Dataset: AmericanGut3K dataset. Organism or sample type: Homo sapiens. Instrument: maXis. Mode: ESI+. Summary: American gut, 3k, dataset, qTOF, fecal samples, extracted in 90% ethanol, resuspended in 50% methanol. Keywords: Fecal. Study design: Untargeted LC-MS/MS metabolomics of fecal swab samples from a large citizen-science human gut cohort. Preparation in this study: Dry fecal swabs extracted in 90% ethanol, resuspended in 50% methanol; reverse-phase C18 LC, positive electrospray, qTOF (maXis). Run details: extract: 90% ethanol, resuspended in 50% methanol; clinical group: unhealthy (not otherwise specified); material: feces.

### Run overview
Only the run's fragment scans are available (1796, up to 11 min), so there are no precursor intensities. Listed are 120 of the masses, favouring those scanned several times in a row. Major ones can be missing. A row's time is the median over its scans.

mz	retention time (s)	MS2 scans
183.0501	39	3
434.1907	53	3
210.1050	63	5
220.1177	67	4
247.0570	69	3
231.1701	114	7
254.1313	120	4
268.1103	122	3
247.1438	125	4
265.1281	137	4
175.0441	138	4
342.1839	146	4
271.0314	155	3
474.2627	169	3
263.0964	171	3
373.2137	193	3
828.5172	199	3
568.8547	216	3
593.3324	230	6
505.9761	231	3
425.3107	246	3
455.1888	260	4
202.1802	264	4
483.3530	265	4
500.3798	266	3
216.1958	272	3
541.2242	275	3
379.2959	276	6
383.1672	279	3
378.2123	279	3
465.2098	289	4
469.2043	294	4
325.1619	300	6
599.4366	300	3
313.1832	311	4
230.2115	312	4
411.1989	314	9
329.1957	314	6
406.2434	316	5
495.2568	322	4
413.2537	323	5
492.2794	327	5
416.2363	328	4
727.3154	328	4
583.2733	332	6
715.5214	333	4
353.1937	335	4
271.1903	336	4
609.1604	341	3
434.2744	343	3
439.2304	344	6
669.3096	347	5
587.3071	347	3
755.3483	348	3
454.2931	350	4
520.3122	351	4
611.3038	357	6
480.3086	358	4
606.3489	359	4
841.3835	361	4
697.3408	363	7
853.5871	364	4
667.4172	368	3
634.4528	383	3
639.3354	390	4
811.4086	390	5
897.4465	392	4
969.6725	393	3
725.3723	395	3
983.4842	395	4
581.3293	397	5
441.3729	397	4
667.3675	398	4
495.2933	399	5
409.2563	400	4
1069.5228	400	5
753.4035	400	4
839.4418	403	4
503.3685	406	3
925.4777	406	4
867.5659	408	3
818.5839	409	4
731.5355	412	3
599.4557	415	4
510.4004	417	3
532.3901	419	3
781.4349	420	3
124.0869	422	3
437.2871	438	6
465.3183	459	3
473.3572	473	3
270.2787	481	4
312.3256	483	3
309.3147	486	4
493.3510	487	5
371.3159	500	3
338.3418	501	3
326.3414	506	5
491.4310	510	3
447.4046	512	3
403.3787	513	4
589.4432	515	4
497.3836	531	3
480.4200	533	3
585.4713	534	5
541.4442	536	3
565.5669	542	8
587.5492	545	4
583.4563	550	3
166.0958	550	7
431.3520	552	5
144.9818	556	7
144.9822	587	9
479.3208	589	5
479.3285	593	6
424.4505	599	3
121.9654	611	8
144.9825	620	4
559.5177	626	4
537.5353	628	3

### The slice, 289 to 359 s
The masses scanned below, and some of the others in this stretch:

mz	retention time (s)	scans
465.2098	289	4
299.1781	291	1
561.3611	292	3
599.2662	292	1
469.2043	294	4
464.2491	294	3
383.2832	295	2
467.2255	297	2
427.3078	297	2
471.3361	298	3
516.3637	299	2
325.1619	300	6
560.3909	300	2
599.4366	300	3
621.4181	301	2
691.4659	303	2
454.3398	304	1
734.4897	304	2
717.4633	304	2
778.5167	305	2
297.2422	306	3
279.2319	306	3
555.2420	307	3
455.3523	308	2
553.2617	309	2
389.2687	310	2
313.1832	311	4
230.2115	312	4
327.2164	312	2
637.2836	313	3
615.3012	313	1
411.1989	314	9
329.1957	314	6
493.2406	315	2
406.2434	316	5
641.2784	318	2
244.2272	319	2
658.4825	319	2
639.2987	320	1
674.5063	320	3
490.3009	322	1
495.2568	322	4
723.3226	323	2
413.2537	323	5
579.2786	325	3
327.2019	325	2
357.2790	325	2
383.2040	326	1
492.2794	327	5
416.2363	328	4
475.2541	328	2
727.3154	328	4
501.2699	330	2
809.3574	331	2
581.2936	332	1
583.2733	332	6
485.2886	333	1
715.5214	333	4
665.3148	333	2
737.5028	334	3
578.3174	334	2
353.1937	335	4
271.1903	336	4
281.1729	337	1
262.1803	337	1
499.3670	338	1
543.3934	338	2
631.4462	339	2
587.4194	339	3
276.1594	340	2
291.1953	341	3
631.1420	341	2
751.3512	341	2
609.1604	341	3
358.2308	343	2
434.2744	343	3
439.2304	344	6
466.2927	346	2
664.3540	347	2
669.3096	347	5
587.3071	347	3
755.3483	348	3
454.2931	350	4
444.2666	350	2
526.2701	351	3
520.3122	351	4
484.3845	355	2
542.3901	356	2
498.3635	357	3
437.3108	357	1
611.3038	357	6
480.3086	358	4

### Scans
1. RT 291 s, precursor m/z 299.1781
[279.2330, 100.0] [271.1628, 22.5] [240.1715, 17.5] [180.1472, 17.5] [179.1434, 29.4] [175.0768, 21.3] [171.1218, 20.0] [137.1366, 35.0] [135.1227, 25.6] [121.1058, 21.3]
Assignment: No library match. Formula: undetermined.

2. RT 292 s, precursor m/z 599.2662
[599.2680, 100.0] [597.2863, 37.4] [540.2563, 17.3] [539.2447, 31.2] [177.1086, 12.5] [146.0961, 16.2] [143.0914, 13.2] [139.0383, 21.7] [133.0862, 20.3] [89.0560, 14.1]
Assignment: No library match. Formula: undetermined. Neutral losses: C2H4O2 to 539.2447. By mass alone: 146.0961 C10H12N+, 143.0914 C5H11N4O+.

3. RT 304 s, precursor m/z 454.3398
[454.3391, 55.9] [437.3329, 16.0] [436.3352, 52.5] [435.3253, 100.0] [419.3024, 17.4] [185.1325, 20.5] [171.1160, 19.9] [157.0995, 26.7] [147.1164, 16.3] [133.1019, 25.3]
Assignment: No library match. Formula: undetermined. Neutral losses: H2O + NH3 to 419.3024. By mass alone: 171.1160 C13H15+, 147.1164 C11H15+.

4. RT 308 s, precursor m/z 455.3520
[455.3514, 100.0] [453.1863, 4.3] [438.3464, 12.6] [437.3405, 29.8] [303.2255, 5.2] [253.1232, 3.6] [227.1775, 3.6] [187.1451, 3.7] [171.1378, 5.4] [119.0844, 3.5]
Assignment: Composition C30H47O3+; not identified further. Confidence 1.00.
Peaks: m/z 119.0844 C9H11+ | m/z 171.1378 C10H19O2+ | m/z 227.1775 C17H23+ | m/z 437.3405 C30H45O2+ (loss of H2O) | m/z 455.3514 C30H47O3+ (precursor)
Possible structures for C30H46O3 [M+H]+ (probability): Ganoderic Acid Y, CC(=CCCC(C)C1CCC2(C)C3=CCC4C(C)(CCC(O)C4(C)C)C3=CCC12C)C(=O)O 14% | Ananosic acid A, CC(=CCCC(C)C1=C2C(C)CC3C(=CCC4C(C)(C)C(O)CCC34C)C2(C)CC1)C(=O)O 7% | something else 79%

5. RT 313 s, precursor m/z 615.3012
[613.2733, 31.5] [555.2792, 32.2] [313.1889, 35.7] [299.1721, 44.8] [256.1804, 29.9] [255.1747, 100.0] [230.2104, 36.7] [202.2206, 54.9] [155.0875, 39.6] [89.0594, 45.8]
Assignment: Best ion formula, uncertain: C30H47O13+. This ion alone may not settle the call.

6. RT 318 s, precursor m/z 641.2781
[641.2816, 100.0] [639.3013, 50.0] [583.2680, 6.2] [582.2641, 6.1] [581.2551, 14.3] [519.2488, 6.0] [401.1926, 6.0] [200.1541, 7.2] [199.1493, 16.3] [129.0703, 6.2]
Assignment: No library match. Formula: undetermined. Neutral losses: C2H4O2 to 581.2551. By mass alone: 129.0703 C10H9+.

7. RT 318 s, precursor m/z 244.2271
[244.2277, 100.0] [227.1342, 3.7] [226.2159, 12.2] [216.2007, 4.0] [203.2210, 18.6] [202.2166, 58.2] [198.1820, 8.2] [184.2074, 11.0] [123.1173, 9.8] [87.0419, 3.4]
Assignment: Tentatively N-lauroylethanolamine, CCCCCCCCCCCC(=O)NCCO or a related isomer (C14H29NO2, [M+H]+). A better scan would help confirm this. Confidence 0.58.
Peaks: m/z 123.1173 C9H15+ | m/z 202.2166 C12H28NO+ (loss of C2H2O) | m/z 226.2159 C14H28NO+ (loss of H2O) | m/z 244.2277 C14H30NO2+ (precursor)
Possible structures for C14H29NO2 [M+H]+ (probability): N-lauroylethanolamine, CCCCCCCCCCCC(=O)NCCO 40% | something else 60%

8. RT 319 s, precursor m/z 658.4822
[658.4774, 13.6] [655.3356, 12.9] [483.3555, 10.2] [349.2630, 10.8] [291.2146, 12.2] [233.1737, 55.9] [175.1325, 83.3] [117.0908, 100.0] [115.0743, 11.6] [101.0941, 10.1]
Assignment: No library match. Candidate ion formulas, none certain: C35H68N3O6S+ 0.08.

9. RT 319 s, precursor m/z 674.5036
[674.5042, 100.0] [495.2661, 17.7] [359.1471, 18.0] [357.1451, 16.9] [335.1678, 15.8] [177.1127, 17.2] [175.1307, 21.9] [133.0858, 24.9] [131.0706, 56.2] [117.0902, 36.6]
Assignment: Composition C33H72NO12+; not identified further. A better scan would help confirm this.

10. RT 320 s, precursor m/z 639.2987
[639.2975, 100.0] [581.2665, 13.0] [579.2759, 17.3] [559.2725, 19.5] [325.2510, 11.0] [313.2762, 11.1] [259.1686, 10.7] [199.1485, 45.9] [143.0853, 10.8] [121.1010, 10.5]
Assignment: Best ion formula, uncertain: C30H48NaO13+. A better scan would help confirm this. Confidence 0.80.
Peaks: m/z 121.1010 C9H13+ | m/z 143.0853 C11H11+ | m/z 199.1485 C15H19+ | m/z 259.1686 C17H23O2+ | m/z 579.2759 C28H44NaO11+ (loss of C2H4O2) | m/z 639.2975 C30H48NaO13+ (precursor)

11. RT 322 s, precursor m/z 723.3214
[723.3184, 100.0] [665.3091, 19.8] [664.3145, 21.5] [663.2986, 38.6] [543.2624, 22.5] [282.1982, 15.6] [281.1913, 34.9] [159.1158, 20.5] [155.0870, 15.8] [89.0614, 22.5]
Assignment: Best ion formula, uncertain: C34H52NaO15+. A better scan would help confirm this.

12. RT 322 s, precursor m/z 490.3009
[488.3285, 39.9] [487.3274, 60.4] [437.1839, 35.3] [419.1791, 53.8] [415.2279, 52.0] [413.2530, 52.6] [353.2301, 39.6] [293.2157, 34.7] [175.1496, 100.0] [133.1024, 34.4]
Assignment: Best ion formula, uncertain: C24H44NO9+. A better scan would help confirm this. Some main peaks are unassigned, so the spectrum may be mixed.

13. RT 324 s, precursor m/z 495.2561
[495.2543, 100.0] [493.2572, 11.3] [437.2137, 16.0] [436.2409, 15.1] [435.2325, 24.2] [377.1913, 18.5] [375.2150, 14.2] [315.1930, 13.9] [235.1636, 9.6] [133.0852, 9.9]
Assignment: Best ion formula, uncertain: C24H40NaO9+. A better scan would help confirm this. Confidence 0.80.
Peaks: m/z 315.1930 C18H28NaO3+ | m/z 377.1913 C19H30NaO6+ | m/z 435.2325 C22H36NaO7+ (loss of C2H4O2) | m/z 436.2409 C22H37NaO7+• | m/z 495.2543 C24H40NaO9+ (precursor)

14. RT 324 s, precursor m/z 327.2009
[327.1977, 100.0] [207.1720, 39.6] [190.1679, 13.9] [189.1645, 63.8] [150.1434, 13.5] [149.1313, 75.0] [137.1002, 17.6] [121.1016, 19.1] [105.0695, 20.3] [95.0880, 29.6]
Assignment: Best ion formula, uncertain: C18H31O3S+. A better scan would help confirm this.

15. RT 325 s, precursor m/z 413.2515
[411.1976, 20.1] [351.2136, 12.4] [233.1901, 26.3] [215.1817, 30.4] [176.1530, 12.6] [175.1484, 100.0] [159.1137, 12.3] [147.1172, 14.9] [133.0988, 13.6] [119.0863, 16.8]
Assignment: Best ion formula, uncertain: C22H37O7+. Confidence 0.60.
Peaks: m/z 119.0863 C9H11+ | m/z 147.1172 C11H15+ | m/z 175.1484 C13H19+ | m/z 233.1901 C16H25O+ | m/z 351.2136 C20H31O5+ (loss of C2H6O2)

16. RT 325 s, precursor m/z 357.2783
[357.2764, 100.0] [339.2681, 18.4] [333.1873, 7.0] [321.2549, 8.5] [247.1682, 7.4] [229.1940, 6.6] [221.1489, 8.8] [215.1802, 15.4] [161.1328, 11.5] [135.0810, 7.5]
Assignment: Composition C24H37O2+; not identified further.

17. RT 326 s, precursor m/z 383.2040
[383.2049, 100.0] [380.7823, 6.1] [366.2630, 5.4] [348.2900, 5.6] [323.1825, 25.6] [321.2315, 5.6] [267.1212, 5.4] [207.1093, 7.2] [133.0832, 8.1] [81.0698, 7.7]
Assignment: Best ion formula, uncertain: C18H32NaO7+.

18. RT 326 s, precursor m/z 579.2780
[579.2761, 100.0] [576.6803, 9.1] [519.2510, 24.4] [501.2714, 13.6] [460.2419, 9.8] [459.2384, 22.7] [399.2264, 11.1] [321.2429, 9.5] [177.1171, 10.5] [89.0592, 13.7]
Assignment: Best ion formula, uncertain: C28H44NaO11+.

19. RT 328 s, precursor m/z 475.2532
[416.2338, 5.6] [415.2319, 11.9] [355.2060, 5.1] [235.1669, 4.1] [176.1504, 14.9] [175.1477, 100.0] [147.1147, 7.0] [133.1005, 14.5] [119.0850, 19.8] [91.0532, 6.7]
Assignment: Composition C23H39O10+; not identified further. This ion alone may not settle the call. Confidence 0.90.
Peaks: m/z 91.0532 C7H7+ | m/z 119.0850 C9H11+ | m/z 175.1477 C13H19+ | m/z 415.2319 C21H35O8+ (loss of C2H4O2)

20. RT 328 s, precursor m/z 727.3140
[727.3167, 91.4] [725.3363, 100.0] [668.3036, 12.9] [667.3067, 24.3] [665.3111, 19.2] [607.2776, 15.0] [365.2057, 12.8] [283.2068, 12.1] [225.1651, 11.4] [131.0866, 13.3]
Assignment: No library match. Formula: undetermined.

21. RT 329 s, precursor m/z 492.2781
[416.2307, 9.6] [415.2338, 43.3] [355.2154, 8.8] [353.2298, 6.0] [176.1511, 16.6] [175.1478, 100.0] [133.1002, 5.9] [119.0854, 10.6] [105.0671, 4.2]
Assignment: C23H42NO10+; most likely C23H38O10 as [M+NH4]+. No structure assigned. Confidence 0.85.
Peaks: m/z 119.0854 C9H11+ | m/z 175.1478 C13H19+ | m/z 353.2298 C20H33O5+ | m/z 415.2338 C21H35O8+ (loss of C2H7NO2)
Possible structures for C23H38O10 [M+NH4]+ (probability): (4,6,7,9-tetraacetyloxy-5-propyldecan-2-yl) acetate, CCCC(C(CC(C)OC(C)=O)OC(C)=O)C(OC(C)=O)C(CC(C)OC(C)=O)OC(C)=O 9% | CCCC(CC(CC(CC(CC(C)OC(C)=O)OC(C)=O)OC(C)=O)OC(C)=O)OC(C)=O (in silico) 5% | something else 86%

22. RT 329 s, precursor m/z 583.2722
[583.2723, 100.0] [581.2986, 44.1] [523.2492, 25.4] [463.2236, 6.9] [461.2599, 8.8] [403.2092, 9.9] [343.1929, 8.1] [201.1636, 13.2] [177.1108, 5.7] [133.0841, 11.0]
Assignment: Best ion formula, uncertain: C27H44NaO12+.

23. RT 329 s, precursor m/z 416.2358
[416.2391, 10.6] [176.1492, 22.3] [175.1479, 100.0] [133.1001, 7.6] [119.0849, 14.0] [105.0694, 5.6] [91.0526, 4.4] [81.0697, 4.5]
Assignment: Tentatively Cc1cc(C(C)(C)C)cc(C)c1CN1CCN(c2ccc(S(N)(=O)=O)cc2)CC1 (C23H33N3O2S, [M+H]+). Confidence 0.51.
Peaks: m/z 81.0697 C6H9+ | m/z 105.0694 C8H9+ | m/z 119.0849 C9H11+ | m/z 175.1479 C13H19+ | m/z 416.2391 C23H34N3O2S+ (precursor)
Possible structures for C23H33N3O2S [M+H]+ (probability): Cc1cc(C(C)(C)C)cc(C)c1CN1CCN(c2ccc(S(N)(=O)=O)cc2)CC1 51% | something else 49%

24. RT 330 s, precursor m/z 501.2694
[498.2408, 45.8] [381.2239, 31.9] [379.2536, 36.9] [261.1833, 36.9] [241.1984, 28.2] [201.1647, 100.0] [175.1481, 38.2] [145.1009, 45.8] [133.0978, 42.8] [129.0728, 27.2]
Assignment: Best ion formula, uncertain: C25H41O10+.

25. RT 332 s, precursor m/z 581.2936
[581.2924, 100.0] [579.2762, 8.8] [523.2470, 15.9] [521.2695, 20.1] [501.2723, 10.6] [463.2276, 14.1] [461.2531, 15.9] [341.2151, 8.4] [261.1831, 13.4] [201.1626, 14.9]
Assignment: Best ion formula, uncertain: C30H45O11+. A better scan would help confirm this.

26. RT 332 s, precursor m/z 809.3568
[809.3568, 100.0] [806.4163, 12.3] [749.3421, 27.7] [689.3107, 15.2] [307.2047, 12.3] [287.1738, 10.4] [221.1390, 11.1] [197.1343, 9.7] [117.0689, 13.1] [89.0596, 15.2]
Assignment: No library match. Formula: undetermined. By mass alone: 117.0689 C9H9+, 89.0596 C4H9O2+.

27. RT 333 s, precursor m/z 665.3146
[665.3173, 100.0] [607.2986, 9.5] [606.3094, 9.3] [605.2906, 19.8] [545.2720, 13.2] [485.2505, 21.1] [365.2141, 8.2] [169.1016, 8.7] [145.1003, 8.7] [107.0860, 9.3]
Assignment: Best ion formula, uncertain: C32H50NaO13+. Confidence 0.84.
Peaks: m/z 107.0860 C8H11+ | m/z 145.1003 C11H13+ | m/z 169.1016 C13H13+ | m/z 365.2141 C17H33O8+ | m/z 485.2505 C26H38NaO7+ | m/z 605.2906 C30H46NaO11+ (loss of C2H4O2) | m/z 665.3173 C32H50NaO13+ (precursor)

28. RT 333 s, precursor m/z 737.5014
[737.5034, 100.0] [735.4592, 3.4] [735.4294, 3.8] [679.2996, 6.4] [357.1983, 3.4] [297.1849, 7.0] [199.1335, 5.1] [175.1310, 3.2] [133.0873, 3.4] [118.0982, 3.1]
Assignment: Best ion formula, uncertain: C36H74NaO13+. This ion alone may not settle the call.

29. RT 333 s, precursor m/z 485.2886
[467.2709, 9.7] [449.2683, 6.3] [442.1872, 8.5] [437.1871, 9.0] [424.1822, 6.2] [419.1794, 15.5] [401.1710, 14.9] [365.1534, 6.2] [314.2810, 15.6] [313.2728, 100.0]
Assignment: Likely the lipid LPG 16:0 (C22H45O9P, [M+H]+). Confidence 0.75.
Peaks: m/z 313.2728 C19H37O3+

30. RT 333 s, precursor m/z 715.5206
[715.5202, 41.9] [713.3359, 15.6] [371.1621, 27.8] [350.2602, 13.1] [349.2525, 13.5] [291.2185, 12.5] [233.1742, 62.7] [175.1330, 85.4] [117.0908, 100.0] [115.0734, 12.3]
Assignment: Tentatively PPG (12), CC(O)COC(C)COC(C)COC(C)COC(C)COC(C)COC(C)COC(C)COC(C)COC(C)COC(C)COC(C)CO (C36H74O13, [M+H]+). Confidence 0.69.
Peaks: m/z 117.0908 C6H13O2+ | m/z 175.1330 C9H19O3+ | m/z 233.1742 C12H25O4+ | m/z 349.2525 C25H33O+ | m/z 350.2602 C25H34O+• | m/z 715.5202 C36H75O13+ (precursor)
Possible structures for C36H74O13 [M+H]+ (probability): PPG (12), CC(O)COC(C)COC(C)COC(C)COC(C)COC(C)COC(C)COC(C)COC(C)COC(C)COC(C)COC(C)CO 69% | something else 31%

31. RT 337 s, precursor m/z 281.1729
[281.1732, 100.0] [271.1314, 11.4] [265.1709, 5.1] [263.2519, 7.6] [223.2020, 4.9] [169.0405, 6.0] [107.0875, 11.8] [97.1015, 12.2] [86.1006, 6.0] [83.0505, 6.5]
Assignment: Best ion formula, uncertain: C14H26NaO4+. A better scan would help confirm this.

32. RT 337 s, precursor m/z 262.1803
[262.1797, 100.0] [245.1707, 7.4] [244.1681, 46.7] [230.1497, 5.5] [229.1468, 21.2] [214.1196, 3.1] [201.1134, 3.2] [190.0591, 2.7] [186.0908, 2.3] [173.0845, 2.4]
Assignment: C16H24NO2+; most likely C16H23NO2 as [M+H]+. No structure assigned. Confidence 0.92.
Peaks: m/z 229.1468 C15H19NO+• | m/z 244.1681 C16H22NO+ (loss of H2O) | m/z 262.1797 C16H24NO2+ (precursor)

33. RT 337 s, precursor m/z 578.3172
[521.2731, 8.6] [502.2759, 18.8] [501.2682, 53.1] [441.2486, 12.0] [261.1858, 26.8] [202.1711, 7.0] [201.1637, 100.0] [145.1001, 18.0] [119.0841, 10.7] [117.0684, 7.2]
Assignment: Best ion formula, uncertain: C27H48NO12+. Confidence 0.67.
Peaks: m/z 145.1001 C11H13+ | m/z 201.1637 C15H21+ | m/z 261.1858 C17H25O2+ | m/z 441.2486 C23H37O8+ | m/z 501.2682 C25H41O10+ (loss of C2H7NO2) | m/z 502.2759 C25H42O10+•

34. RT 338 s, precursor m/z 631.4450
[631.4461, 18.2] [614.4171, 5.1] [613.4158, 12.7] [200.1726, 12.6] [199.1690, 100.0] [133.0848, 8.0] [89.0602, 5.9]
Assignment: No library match. Candidate ion formulas, none certain: C35H59N4O6+ 0.21. By mass alone: 89.0602 C4H9O2+.

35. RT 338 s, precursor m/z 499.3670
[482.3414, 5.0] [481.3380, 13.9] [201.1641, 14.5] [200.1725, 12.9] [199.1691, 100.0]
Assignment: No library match. Candidate ion formulas, none certain: C26H51N4O3S+ 0.11.

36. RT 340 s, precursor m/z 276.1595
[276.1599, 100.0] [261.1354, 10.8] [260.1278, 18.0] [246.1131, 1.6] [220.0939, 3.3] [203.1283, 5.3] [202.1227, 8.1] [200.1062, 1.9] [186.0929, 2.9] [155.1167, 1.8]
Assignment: C16H22NO3+; most likely C16H21NO3 as [M+H]+. No structure assigned. A better scan would help confirm this. Confidence 0.77.
Peaks: m/z 200.1062 C13H14NO+ (loss of C3H8O2) | m/z 202.1227 C13H16NO+ (loss of C3H6O2) | m/z 246.1131 C14H16NO3+ (loss of C2H6) | m/z 260.1278 C15H18NO3+ (loss of CH4) | m/z 261.1354 C15H19NO3+• | m/z 276.1599 C16H22NO3+ (precursor)

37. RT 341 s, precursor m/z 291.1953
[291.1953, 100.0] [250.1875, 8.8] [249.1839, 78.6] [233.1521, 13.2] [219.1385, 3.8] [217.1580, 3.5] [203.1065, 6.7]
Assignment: Composition C18H27O3+; not identified further. Confidence 1.00.
Peaks: m/z 203.1065 C13H15O2+ (loss of C5H12O) | m/z 217.1580 C15H21O+ (loss of C3H6O2) | m/z 219.1385 C14H19O2+ (loss of C4H8O) | m/z 233.1521 C15H21O2+ (loss of C3H6O) | m/z 249.1839 C16H25O2+ (loss of C2H2O) | m/z 291.1953 C18H27O3+ (precursor)
Possible structures (probability): COC(=O)CC(O)c1cc(C(C)(C)C)c(O)c(C(C)(C)C)c1 as [M+H-H2O]+ 8% | 1-(3,5-ditert-butyl-4-hydroxyphenyl)butane-1,3-dione, CC(=O)CC(=O)c1cc(C(C)(C)C)c(O)c(C(C)(C)C)c1 as [M+H]+ 5% | something else 87%

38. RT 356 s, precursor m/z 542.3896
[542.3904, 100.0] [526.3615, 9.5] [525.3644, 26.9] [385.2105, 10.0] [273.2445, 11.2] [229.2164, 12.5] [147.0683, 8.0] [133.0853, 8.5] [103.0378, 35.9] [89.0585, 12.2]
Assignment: Composition C26H56NO10+; not identified further. Confidence 1.00.
Peaks: m/z 103.0378 C4H7O3+ | m/z 229.2164 C14H29O2+ | m/z 273.2445 C19H31N+• | m/z 525.3644 C26H53O10+ (loss of NH3) | m/z 542.3904 C26H56NO10+ (precursor)

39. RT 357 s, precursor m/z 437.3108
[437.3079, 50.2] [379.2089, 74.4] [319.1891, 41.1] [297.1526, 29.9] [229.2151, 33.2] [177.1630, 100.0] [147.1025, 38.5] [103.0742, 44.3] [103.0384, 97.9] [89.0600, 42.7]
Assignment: Best ion formula, uncertain: C22H45O8+. Confidence 0.58.
Peaks: m/z 89.0600 C4H9O2+ | m/z 103.0384 C4H7O3+ | m/z 103.0742 C5H11O2+ | m/z 177.1630 C13H21+ | m/z 229.2151 C14H29O2+ | m/z 297.1526 C12H25O8+ | m/z 437.3079 C22H45O8+ (precursor)
Possible structures for C22H44O8 [M+H]+ (probability): CCCCCCCCCCOCCOCCOCCOCCOCCOCC(=O)O 20% | CCCCCCOCCOCCOCCOCCOCCOCC(=O)OC(C)(C)C 9% | something else 71%

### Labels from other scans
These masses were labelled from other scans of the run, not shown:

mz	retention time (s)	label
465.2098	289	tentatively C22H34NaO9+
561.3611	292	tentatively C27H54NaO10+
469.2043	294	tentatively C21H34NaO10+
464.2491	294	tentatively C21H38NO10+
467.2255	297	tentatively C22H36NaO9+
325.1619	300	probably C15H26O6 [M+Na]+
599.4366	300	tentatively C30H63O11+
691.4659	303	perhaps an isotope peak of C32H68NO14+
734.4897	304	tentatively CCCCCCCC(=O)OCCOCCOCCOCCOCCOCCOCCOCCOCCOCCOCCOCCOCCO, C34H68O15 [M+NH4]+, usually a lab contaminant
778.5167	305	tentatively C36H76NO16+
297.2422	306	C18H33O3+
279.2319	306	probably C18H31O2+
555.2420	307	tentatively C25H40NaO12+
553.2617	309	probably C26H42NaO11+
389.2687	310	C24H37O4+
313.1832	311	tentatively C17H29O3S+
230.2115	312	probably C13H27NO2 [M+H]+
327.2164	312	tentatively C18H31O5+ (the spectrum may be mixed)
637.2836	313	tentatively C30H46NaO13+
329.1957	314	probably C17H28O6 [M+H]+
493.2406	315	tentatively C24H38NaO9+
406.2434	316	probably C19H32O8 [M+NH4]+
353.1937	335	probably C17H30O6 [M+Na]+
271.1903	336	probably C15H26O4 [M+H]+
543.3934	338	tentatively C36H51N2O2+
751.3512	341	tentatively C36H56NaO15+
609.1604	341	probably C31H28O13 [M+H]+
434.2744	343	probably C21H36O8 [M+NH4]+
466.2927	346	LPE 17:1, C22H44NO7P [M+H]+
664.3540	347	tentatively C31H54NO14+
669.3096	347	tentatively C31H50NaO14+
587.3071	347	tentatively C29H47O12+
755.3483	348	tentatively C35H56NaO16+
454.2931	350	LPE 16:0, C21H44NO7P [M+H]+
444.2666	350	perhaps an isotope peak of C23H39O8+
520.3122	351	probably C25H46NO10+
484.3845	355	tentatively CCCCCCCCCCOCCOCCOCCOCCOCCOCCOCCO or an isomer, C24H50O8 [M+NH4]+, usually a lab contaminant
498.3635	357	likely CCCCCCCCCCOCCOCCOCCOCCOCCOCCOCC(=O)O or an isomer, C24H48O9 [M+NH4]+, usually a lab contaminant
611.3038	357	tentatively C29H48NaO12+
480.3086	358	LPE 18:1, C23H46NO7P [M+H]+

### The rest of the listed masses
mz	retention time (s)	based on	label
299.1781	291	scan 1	unknown
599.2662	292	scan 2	unknown
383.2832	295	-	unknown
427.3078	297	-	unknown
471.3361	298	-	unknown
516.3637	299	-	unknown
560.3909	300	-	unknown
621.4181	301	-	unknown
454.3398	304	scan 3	unknown
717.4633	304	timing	probably [M+H]+ of the molecule that gives 734.4897 (C34H68O15), usually a lab contaminant
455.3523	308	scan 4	C30H47O3+
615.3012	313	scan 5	tentatively C30H47O13+
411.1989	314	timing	probably [M+Na]+ of the molecule that gives 406.2434 (C19H32O8)
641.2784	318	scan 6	unknown
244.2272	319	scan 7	tentatively N-lauroylethanolamine or an isomer, C14H29NO2 [M+H]+
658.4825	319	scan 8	unknown
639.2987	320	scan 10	tentatively C30H48NaO13+
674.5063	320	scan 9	probably C33H72NO12+
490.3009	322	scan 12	tentatively C24H44NO9+ (the spectrum may be mixed)
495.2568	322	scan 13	tentatively C24H40NaO9+
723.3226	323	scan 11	tentatively C34H52NaO15+
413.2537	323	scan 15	tentatively C22H37O7+
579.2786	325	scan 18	tentatively C28H44NaO11+
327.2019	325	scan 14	tentatively C18H31O3S+
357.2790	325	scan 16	probably C24H37O2+
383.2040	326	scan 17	tentatively C18H32NaO7+
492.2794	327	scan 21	probably C23H38O10 [M+NH4]+
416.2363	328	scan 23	tentatively Cc1cc(C(C)(C)C)cc(C)c1CN1CCN(c2ccc(S(N)(=O)=O)cc2)CC1, C23H33N3O2S [M+H]+
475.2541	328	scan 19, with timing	probably [M+H]+ of the molecule that gives 492.2794 (C23H38O10)
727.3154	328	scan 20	unknown
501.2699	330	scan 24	tentatively C25H41O10+
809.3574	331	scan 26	unknown
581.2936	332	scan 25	tentatively C30H45O11+
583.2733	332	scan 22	tentatively C27H44NaO12+
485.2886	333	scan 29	likely LPG 16:0, C22H45O9P [M+H]+
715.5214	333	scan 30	tentatively PPG (12), C36H74O13 [M+H]+, usually a lab contaminant
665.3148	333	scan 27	tentatively C32H50NaO13+
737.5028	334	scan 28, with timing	probably [M+Na]+ of the molecule that gives 715.5214 (tentatively PPG (12)), usually a lab contaminant
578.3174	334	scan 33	tentatively C27H48NO12+
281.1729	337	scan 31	tentatively C14H26NaO4+
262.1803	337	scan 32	probably C16H23NO2 [M+H]+
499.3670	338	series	probably an ethoxylated polymer, one of a series 44.026 Da apart in neutral mass
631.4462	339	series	probably an ethoxylated polymer, one of a series 44.026 Da apart in neutral mass
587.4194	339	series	probably an ethoxylated polymer, one of a series 44.026 Da apart in neutral mass
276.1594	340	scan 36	probably C16H21NO3 [M+H]+
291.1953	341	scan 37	C18H27O3+
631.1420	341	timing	probably [M+Na]+ of the molecule that gives 609.1604 (C31H28O13)
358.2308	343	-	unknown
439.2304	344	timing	probably [M+Na]+ of the molecule that gives 434.2744 (C21H36O8)
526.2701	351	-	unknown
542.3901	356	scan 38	C26H56NO10+
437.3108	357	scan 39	tentatively C22H45O8+

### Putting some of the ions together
- At 304 s, 2 masses probably come from one molecule, tentatively CCCCCCCC(=O)OCCOCCOCCOCCOCCOCCOCCOCCOCCOCCOCCOCCOCCO (C34H68O15), usually a lab contaminant: 734.4897 [M+NH4]+ and 717.4633 [M+H]+.
- At 316 s, 2 masses probably come from one molecule, C19H32O8: 406.2434 [M+NH4]+ and 411.1989 [M+Na]+.
- At 327 s, 2 masses probably come from one molecule, C23H38O10: 492.2794 [M+NH4]+ and 475.2541 [M+H]+.
- At 333 s, 2 masses probably come from one molecule, tentatively PPG (12) (C36H74O13), usually a lab contaminant: 715.5214 [M+H]+ and 737.5028 [M+Na]+.
- At 341 s, 2 masses probably come from one molecule, C31H28O13: 609.1604 [M+H]+ and 631.1420 [M+Na]+.
- At 343 s, 2 masses probably come from one molecule, C21H36O8: 434.2744 [M+NH4]+ and 439.2304 [M+Na]+.